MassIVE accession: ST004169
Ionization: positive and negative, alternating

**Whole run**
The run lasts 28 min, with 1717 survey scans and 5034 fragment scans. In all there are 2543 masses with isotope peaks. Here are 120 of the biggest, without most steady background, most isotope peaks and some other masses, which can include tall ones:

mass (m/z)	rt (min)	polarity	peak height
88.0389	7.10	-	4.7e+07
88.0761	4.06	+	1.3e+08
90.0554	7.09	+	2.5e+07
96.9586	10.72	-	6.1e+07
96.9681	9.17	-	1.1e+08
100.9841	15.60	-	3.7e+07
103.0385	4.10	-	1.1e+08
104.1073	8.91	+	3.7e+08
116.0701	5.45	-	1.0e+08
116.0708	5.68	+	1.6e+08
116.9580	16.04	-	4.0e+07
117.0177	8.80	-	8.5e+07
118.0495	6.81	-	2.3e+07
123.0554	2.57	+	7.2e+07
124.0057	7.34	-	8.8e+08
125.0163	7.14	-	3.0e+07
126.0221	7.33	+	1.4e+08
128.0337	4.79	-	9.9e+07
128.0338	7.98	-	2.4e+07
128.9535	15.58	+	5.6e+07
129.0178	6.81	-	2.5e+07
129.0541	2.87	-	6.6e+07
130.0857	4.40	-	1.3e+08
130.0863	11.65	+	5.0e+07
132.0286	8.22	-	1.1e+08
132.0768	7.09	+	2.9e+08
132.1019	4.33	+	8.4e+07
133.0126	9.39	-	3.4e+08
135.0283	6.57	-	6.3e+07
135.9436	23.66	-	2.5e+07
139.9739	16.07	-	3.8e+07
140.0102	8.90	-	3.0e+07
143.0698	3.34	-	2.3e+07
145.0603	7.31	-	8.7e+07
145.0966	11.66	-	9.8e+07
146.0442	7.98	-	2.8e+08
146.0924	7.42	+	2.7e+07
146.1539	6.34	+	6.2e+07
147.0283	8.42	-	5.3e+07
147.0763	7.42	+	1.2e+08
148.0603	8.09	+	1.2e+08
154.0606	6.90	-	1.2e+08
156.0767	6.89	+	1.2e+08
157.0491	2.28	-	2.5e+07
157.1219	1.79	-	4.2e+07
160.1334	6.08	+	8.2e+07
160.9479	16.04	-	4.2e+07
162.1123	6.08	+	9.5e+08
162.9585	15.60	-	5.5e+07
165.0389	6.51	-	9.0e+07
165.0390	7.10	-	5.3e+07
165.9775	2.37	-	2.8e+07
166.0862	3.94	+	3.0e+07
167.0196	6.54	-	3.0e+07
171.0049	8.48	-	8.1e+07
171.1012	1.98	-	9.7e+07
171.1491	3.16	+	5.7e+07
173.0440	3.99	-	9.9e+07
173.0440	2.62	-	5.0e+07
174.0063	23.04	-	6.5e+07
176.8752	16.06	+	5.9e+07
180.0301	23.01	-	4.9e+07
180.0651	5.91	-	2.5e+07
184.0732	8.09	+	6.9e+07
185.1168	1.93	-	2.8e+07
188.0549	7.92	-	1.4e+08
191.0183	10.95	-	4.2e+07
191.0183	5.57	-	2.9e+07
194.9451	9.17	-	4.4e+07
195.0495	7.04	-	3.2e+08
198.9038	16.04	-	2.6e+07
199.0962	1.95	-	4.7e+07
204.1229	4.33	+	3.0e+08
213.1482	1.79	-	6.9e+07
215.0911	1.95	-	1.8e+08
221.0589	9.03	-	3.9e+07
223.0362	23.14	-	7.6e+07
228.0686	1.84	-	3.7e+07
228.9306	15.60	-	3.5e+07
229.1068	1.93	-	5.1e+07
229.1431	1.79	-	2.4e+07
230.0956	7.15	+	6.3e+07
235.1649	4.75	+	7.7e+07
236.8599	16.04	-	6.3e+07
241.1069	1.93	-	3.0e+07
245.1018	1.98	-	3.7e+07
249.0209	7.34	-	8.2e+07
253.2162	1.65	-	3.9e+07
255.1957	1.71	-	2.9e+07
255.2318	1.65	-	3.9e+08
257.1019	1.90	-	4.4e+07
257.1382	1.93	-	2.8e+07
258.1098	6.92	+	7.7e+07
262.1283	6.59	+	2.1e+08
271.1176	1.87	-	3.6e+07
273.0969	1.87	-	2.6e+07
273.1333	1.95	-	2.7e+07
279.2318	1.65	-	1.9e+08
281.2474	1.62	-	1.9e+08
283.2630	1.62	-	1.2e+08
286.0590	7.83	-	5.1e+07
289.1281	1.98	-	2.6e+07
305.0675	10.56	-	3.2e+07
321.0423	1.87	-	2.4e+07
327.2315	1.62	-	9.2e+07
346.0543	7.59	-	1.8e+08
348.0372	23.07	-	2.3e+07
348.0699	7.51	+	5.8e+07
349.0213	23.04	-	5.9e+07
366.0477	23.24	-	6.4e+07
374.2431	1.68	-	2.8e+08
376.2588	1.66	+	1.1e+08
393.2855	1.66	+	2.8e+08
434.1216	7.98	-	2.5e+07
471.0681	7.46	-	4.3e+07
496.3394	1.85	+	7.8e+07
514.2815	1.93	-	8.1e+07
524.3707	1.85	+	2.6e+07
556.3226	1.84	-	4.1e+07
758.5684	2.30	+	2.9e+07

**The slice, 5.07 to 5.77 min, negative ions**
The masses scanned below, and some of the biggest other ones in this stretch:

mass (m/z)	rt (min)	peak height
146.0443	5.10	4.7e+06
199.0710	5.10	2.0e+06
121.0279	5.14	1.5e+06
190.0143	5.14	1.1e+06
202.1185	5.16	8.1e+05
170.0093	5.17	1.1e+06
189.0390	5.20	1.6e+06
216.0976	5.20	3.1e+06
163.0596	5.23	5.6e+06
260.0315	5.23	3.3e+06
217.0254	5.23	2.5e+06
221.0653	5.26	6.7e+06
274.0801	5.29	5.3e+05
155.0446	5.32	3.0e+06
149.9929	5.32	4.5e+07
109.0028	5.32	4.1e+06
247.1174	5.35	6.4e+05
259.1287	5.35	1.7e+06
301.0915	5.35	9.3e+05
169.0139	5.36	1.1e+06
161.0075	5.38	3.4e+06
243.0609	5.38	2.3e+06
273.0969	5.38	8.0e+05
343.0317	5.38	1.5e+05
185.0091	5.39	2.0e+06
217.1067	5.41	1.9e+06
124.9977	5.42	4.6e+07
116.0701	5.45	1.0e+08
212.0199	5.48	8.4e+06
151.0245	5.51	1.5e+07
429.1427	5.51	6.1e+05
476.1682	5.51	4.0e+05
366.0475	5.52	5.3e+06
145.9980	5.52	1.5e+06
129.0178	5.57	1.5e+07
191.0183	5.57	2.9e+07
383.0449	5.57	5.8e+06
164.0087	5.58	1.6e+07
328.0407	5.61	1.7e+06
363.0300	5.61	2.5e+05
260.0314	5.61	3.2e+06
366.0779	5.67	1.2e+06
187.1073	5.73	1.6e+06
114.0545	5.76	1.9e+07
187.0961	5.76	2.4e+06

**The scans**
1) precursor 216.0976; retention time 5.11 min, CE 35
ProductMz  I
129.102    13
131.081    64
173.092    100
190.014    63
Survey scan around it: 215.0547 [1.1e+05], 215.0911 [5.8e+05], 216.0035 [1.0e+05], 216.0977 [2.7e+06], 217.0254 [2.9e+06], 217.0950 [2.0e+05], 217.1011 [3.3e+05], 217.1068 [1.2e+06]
[M-H]- of C8H15N3O4: Acetylcitrulline, CC(=O)NC(CCCNC(N)=O)C(=O)O. Class: Carboxylic acids and derivatives.
Peaks: m/z 129.102 C6H13N2O-; m/z 131.081 C5H11N2O2-; m/z 173.092 C7H13N2O3-
Chance of each structure for C8H15N3O4 [M-H]-: Acetylcitrulline, CC(=O)NC(CCCNC(N)=O)C(=O)O: 0.91; none of these: 0.09

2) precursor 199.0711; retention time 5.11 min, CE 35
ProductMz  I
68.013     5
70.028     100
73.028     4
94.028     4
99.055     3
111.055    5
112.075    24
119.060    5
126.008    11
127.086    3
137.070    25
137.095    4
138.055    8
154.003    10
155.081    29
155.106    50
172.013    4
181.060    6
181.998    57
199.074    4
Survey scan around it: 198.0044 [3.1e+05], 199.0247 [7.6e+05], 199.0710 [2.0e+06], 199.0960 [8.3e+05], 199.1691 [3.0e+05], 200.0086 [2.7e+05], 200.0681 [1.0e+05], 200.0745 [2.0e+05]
Mass differences fit C5H7NO3 to 70.028. By mass alone: 70.028 C3H4NO-. The spectrum may be mixed.

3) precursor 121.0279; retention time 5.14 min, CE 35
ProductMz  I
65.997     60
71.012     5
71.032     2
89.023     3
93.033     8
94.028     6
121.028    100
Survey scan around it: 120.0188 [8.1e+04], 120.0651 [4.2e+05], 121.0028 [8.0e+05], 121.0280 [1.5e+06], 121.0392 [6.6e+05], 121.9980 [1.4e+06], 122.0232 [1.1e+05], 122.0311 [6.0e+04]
Mass differences fit CO to 93.033.

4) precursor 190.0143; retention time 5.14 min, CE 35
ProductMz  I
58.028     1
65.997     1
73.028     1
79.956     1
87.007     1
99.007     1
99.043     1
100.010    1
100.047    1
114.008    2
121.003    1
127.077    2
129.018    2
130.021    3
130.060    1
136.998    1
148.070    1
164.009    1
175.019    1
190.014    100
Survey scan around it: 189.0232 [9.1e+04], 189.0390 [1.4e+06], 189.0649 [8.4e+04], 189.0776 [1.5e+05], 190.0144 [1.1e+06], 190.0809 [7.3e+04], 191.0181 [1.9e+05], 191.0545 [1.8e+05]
By mass alone: 87.007 C3H3O3-, 73.028 C3H5O2-, 58.028 C2H4NO-.

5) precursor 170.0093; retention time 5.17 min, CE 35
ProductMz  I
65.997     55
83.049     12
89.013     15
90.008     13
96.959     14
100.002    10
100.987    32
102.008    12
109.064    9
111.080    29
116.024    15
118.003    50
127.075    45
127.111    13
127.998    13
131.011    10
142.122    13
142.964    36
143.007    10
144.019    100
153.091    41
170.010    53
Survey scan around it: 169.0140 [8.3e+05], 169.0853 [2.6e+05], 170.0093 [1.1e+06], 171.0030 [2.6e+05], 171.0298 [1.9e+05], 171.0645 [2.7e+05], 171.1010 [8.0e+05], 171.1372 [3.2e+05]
By mass alone: 100.002 C3H2NO3-.

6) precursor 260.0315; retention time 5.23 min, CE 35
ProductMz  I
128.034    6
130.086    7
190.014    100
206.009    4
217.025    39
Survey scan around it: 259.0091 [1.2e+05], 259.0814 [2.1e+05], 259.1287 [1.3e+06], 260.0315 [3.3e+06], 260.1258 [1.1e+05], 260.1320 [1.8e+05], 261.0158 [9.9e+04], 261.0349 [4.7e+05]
Formula candidates: C9H11NO6P- 0.75. The first would be C9H12NO6P as [M-H]-. Assuming C9H11NO6P-: assigned product ions: 217.025 C8H10O5P-, 128.034 C5H6NO3-. Mass differences fit HNCO to 217.025.

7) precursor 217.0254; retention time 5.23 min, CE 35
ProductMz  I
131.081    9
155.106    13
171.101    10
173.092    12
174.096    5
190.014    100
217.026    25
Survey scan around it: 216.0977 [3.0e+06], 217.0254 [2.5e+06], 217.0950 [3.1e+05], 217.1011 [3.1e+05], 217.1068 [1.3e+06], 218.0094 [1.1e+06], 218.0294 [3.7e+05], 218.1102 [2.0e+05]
Mass differences fit HCN to 190.014.

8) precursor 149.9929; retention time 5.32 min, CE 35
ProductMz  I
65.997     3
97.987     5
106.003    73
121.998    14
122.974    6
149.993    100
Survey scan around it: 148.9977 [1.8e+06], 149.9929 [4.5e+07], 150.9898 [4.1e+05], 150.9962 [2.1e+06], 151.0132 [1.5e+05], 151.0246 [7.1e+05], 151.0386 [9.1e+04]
Mass differences fit CO to 121.998, CO2 to 106.003.

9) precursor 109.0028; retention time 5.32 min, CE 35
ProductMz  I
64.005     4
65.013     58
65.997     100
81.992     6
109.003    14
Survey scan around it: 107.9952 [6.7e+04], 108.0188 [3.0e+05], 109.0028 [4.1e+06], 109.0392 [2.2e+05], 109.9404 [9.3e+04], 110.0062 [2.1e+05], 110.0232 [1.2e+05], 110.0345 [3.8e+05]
Mass differences fit HNCO to 65.997, CO2 to 65.013.

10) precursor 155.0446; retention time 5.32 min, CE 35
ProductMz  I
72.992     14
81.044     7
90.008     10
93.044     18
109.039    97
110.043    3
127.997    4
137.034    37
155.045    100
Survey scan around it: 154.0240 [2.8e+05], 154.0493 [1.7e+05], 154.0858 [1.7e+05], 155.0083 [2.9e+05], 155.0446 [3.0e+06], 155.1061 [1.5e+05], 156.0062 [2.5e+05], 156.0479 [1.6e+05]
The ion is C6H7N2O3-. Class: Azoles.
Peaks: m/z 72.992 C2HO3-; m/z 81.044 C4H5N2-; m/z 93.044 C5H5N2-; m/z 109.039 C5H5N2O-; m/z 155.045 precursor

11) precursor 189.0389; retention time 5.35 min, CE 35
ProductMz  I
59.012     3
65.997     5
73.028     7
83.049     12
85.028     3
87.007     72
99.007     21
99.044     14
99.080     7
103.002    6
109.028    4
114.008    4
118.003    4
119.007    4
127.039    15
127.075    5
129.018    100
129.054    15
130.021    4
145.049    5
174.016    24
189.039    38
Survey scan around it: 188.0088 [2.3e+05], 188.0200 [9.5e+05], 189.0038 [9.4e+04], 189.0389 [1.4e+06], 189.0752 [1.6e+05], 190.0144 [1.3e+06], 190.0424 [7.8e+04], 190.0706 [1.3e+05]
Best ion formula, uncertain: C7H9O6-.
Peaks: m/z 73.028 C3H5O2-; m/z 83.049 C5H7O-; m/z 87.007 C3H3O3-; m/z 99.007 C4H3O3-; m/z 99.044 C5H7O2-; m/z 103.002 C3H3O4-; m/z 127.039 C6H7O3-; m/z 129.018 C5H5O4-; m/z 145.049 C6H9O4-; m/z 189.039 precursor

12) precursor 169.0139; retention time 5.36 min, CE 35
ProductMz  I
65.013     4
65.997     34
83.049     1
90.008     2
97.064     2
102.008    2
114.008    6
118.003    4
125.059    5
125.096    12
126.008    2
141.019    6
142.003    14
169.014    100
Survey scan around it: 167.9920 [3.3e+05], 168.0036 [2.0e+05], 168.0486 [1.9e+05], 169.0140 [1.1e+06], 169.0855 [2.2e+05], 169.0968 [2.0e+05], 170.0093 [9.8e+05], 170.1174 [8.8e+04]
Probably not a sample metabolite as such: magnesium adduct ion, MgC7H3N3O-.

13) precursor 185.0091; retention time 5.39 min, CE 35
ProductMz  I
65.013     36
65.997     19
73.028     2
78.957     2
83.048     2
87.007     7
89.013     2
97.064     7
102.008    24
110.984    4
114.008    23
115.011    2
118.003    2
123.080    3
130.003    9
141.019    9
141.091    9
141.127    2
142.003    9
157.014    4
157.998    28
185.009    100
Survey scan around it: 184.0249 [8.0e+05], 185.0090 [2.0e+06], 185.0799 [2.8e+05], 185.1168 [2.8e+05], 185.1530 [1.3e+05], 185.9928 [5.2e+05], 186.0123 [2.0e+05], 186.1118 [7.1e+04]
Mass differences fit HCN to 157.998, CO to 157.014, HNCO to 142.003, CO2 to 141.019. By mass alone: 87.007 C3H3O3-.

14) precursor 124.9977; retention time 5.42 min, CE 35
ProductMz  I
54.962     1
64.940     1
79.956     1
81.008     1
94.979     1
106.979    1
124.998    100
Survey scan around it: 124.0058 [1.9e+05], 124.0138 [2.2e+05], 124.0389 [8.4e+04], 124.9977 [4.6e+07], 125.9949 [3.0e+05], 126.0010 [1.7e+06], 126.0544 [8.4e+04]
Reads as inorganic or metal-containing ion.

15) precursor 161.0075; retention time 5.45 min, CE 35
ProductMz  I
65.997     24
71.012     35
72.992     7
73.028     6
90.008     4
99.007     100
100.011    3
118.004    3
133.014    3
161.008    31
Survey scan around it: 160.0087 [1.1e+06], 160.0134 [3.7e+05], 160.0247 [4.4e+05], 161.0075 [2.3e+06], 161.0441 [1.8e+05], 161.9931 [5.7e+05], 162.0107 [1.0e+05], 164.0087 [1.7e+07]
C5H5O6-; most likely C5H6O6 as [M-H]-. No structure assigned.
Peaks: m/z 71.012 C3H3O2-; m/z 72.992 C2HO3-; m/z 73.028 C3H5O2-; m/z 99.007 C4H3O3-; m/z 161.008 precursor
Chance of each structure for C5H6O6 [M-H]-: 2-Hydroxy-4-oxopentanedioic acid, O=C(O)C(=O)CC(O)C(=O)O: 0.09; 2-(dihydroxymethyl)but-2-enedioic acid, O=C(O)C=C(C(=O)O)C(O)O: 0.07; none of these: 0.84

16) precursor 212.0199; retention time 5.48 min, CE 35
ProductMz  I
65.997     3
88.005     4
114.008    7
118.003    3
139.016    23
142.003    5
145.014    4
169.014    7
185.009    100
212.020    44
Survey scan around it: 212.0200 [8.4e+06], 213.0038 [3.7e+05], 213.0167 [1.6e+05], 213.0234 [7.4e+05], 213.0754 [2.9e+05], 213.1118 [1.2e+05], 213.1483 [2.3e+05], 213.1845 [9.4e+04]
Formula candidates: C8H6NO6- 0.95. The first would be C8H7NO6 as [M-H]-. Assuming C8H6NO6-: peaks explained: 185.009 C7H5O6-, 169.014 C7H5O5-, 88.005 C2H2NO3-. Mass differences fit HCN to 185.009.

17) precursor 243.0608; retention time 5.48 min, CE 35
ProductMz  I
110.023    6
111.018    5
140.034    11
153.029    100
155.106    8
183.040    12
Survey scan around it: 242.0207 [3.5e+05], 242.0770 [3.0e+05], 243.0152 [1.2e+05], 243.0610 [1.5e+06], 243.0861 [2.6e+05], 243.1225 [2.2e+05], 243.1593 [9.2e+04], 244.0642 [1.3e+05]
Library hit: Pseudouridine; C9H12N2O6; [M-H]-; OCC1OC(c2cnc(O)nc2O)C(O)C1O. (Nucleoside and nucleotide analogues).
Peaks: m/z 110.023 C5H4NO2-; m/z 111.018 C4H3N2O2- (*c1cnc(O)nc1O); m/z 183.040 C7H7N2O4-

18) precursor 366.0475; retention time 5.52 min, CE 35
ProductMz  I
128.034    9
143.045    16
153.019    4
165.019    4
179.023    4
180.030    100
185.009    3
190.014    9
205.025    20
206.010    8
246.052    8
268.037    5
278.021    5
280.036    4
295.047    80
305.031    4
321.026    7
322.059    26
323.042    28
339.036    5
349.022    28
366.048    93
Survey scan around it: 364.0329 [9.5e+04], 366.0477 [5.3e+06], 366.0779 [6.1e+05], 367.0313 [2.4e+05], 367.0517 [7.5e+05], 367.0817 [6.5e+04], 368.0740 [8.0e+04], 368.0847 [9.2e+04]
Mass differences fit NH3 to 349.022, HNCO to 323.042, CO2 to 322.059.

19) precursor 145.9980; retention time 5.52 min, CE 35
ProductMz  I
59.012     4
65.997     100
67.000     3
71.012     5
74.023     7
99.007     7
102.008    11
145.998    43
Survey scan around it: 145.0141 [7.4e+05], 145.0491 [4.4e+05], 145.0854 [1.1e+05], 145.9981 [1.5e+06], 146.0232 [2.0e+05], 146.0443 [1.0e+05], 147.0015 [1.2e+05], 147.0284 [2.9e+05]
Mass differences fit CO2 to 102.008.

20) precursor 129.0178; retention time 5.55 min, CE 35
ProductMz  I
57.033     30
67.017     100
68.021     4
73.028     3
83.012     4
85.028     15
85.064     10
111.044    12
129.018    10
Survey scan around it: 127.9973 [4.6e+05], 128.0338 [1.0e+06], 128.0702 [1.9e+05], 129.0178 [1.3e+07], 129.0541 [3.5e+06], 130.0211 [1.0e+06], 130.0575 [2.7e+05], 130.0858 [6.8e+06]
C5H5O4-; most likely C5H6O4 as [M-H]-. No structure assigned.
Peaks: m/z 57.033 C3H5O-; m/z 67.017 C4H3O-; m/z 83.012 C4H3O2-; m/z 85.028 C4H5O2-; m/z 129.018 precursor

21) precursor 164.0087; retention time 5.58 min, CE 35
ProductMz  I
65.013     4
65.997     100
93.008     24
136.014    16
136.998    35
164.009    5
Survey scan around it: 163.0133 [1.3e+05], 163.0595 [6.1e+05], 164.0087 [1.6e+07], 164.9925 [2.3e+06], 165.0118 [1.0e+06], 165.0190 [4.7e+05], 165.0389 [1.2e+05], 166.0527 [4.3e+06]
Probably not a sample metabolite as such: magnesium adduct ion, MgC5H4N2O3-.

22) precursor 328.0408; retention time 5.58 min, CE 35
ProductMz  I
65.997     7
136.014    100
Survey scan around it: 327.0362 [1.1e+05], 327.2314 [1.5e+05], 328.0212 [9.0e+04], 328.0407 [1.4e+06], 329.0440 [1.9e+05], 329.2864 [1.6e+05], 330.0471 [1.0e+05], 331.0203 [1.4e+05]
Formula candidates: C11H10N3O9- 0.52. The first would be C11H11N3O9 as [M-H]-.

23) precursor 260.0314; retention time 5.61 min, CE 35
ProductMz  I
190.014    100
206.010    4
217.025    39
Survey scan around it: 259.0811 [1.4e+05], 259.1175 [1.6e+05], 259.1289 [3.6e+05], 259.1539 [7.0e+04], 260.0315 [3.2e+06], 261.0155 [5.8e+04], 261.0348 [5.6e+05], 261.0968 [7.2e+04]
Formula candidates: C9H11NO6P- 0.77. The first would be C9H12NO6P as [M-H]-. Mass differences fit HNCO to 217.025.

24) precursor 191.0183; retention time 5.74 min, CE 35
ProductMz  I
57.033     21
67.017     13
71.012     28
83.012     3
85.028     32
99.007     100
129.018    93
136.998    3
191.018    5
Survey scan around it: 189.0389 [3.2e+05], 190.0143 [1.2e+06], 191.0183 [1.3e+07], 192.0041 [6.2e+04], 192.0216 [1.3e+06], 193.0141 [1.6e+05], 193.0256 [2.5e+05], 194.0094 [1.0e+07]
Tentatively Citric acid, O=C(O)CC(O)(CC(=O)O)C(=O)O (C6H8O7, [M-H]-).
Peaks: m/z 57.033 C3H5O-; m/z 67.017 C4H3O-; m/z 71.012 C3H3O2-; m/z 85.028 C4H5O2-; m/z 99.007 C4H3O3-; m/z 129.018 C5H5O4-; m/z 191.018 precursor
Chance of each structure for C6H8O7 [M-H]-: Citric acid, O=C(O)CC(O)(CC(=O)O)C(=O)O: 0.65; Glucaro-1,4-lactone, O=C1OC(C(O)C(=O)O)C(O)C1O: 0.05; none of these: 0.30

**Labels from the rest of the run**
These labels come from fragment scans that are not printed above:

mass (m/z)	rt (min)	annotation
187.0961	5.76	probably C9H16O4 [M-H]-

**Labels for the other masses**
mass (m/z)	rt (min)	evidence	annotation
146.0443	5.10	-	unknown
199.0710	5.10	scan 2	unknown
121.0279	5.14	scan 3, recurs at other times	unknown (perhaps background, or a peak's tail)
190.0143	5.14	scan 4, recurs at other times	unknown (perhaps background, or a peak's tail)
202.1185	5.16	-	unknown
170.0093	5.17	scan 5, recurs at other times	unknown (perhaps background, or a peak's tail)
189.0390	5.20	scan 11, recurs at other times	tentatively C7H9O6- (perhaps background, or a peak's tail)
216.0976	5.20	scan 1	Acetylcitrulline, C8H15N3O4 [M-H]-
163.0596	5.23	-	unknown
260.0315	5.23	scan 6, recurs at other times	unknown (perhaps background, or a peak's tail)
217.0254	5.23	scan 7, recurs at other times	unknown (perhaps background, or a peak's tail)
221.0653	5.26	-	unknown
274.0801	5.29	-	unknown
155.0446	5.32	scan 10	C6H7N2O3-
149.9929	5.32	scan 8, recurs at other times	unknown (perhaps background, or a peak's tail)
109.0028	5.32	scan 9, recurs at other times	unknown (perhaps background, or a peak's tail)
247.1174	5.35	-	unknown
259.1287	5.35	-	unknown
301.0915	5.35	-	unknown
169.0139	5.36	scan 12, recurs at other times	probably a magnesium adduct ion (perhaps background, or a peak's tail)
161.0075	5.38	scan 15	probably C5H6O6 [M-H]-
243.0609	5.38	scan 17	putatively Pseudouridine, C9H12N2O6 [M-H]-
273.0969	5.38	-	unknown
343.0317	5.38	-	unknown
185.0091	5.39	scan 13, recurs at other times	unknown (perhaps background, or a peak's tail)
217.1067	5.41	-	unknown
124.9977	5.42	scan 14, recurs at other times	probably an inorganic or metal-containing ion (perhaps background, or a peak's tail)
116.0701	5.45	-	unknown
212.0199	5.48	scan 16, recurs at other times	unknown (perhaps background, or a peak's tail)
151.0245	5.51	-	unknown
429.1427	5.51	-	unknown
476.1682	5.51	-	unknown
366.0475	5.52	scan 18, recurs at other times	unknown (perhaps background, or a peak's tail)
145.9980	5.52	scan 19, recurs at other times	unknown (perhaps background, or a peak's tail)
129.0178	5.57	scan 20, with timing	C5H5O4-, probably an in-source fragment of the molecule that gives 191.0183 (tentatively Citric acid)
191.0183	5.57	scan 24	tentatively Citric acid, C6H8O7 [M-H]-
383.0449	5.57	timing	probably [2M-H]- of the molecule that gives 191.0183 (tentatively Citric acid)
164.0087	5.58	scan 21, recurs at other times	probably a magnesium adduct ion (perhaps background, or a peak's tail)
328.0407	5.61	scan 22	unknown
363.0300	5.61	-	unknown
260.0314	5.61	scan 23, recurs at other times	unknown (perhaps background, or a peak's tail)
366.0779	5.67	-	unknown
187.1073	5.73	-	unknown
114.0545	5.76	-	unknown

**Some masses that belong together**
- At 5.57 min, 3 masses probably come from one molecule, tentatively Citric acid (C6H8O7): 191.0183 [M-H]-, 383.0449 [2M-H]- and 129.0178 fragment.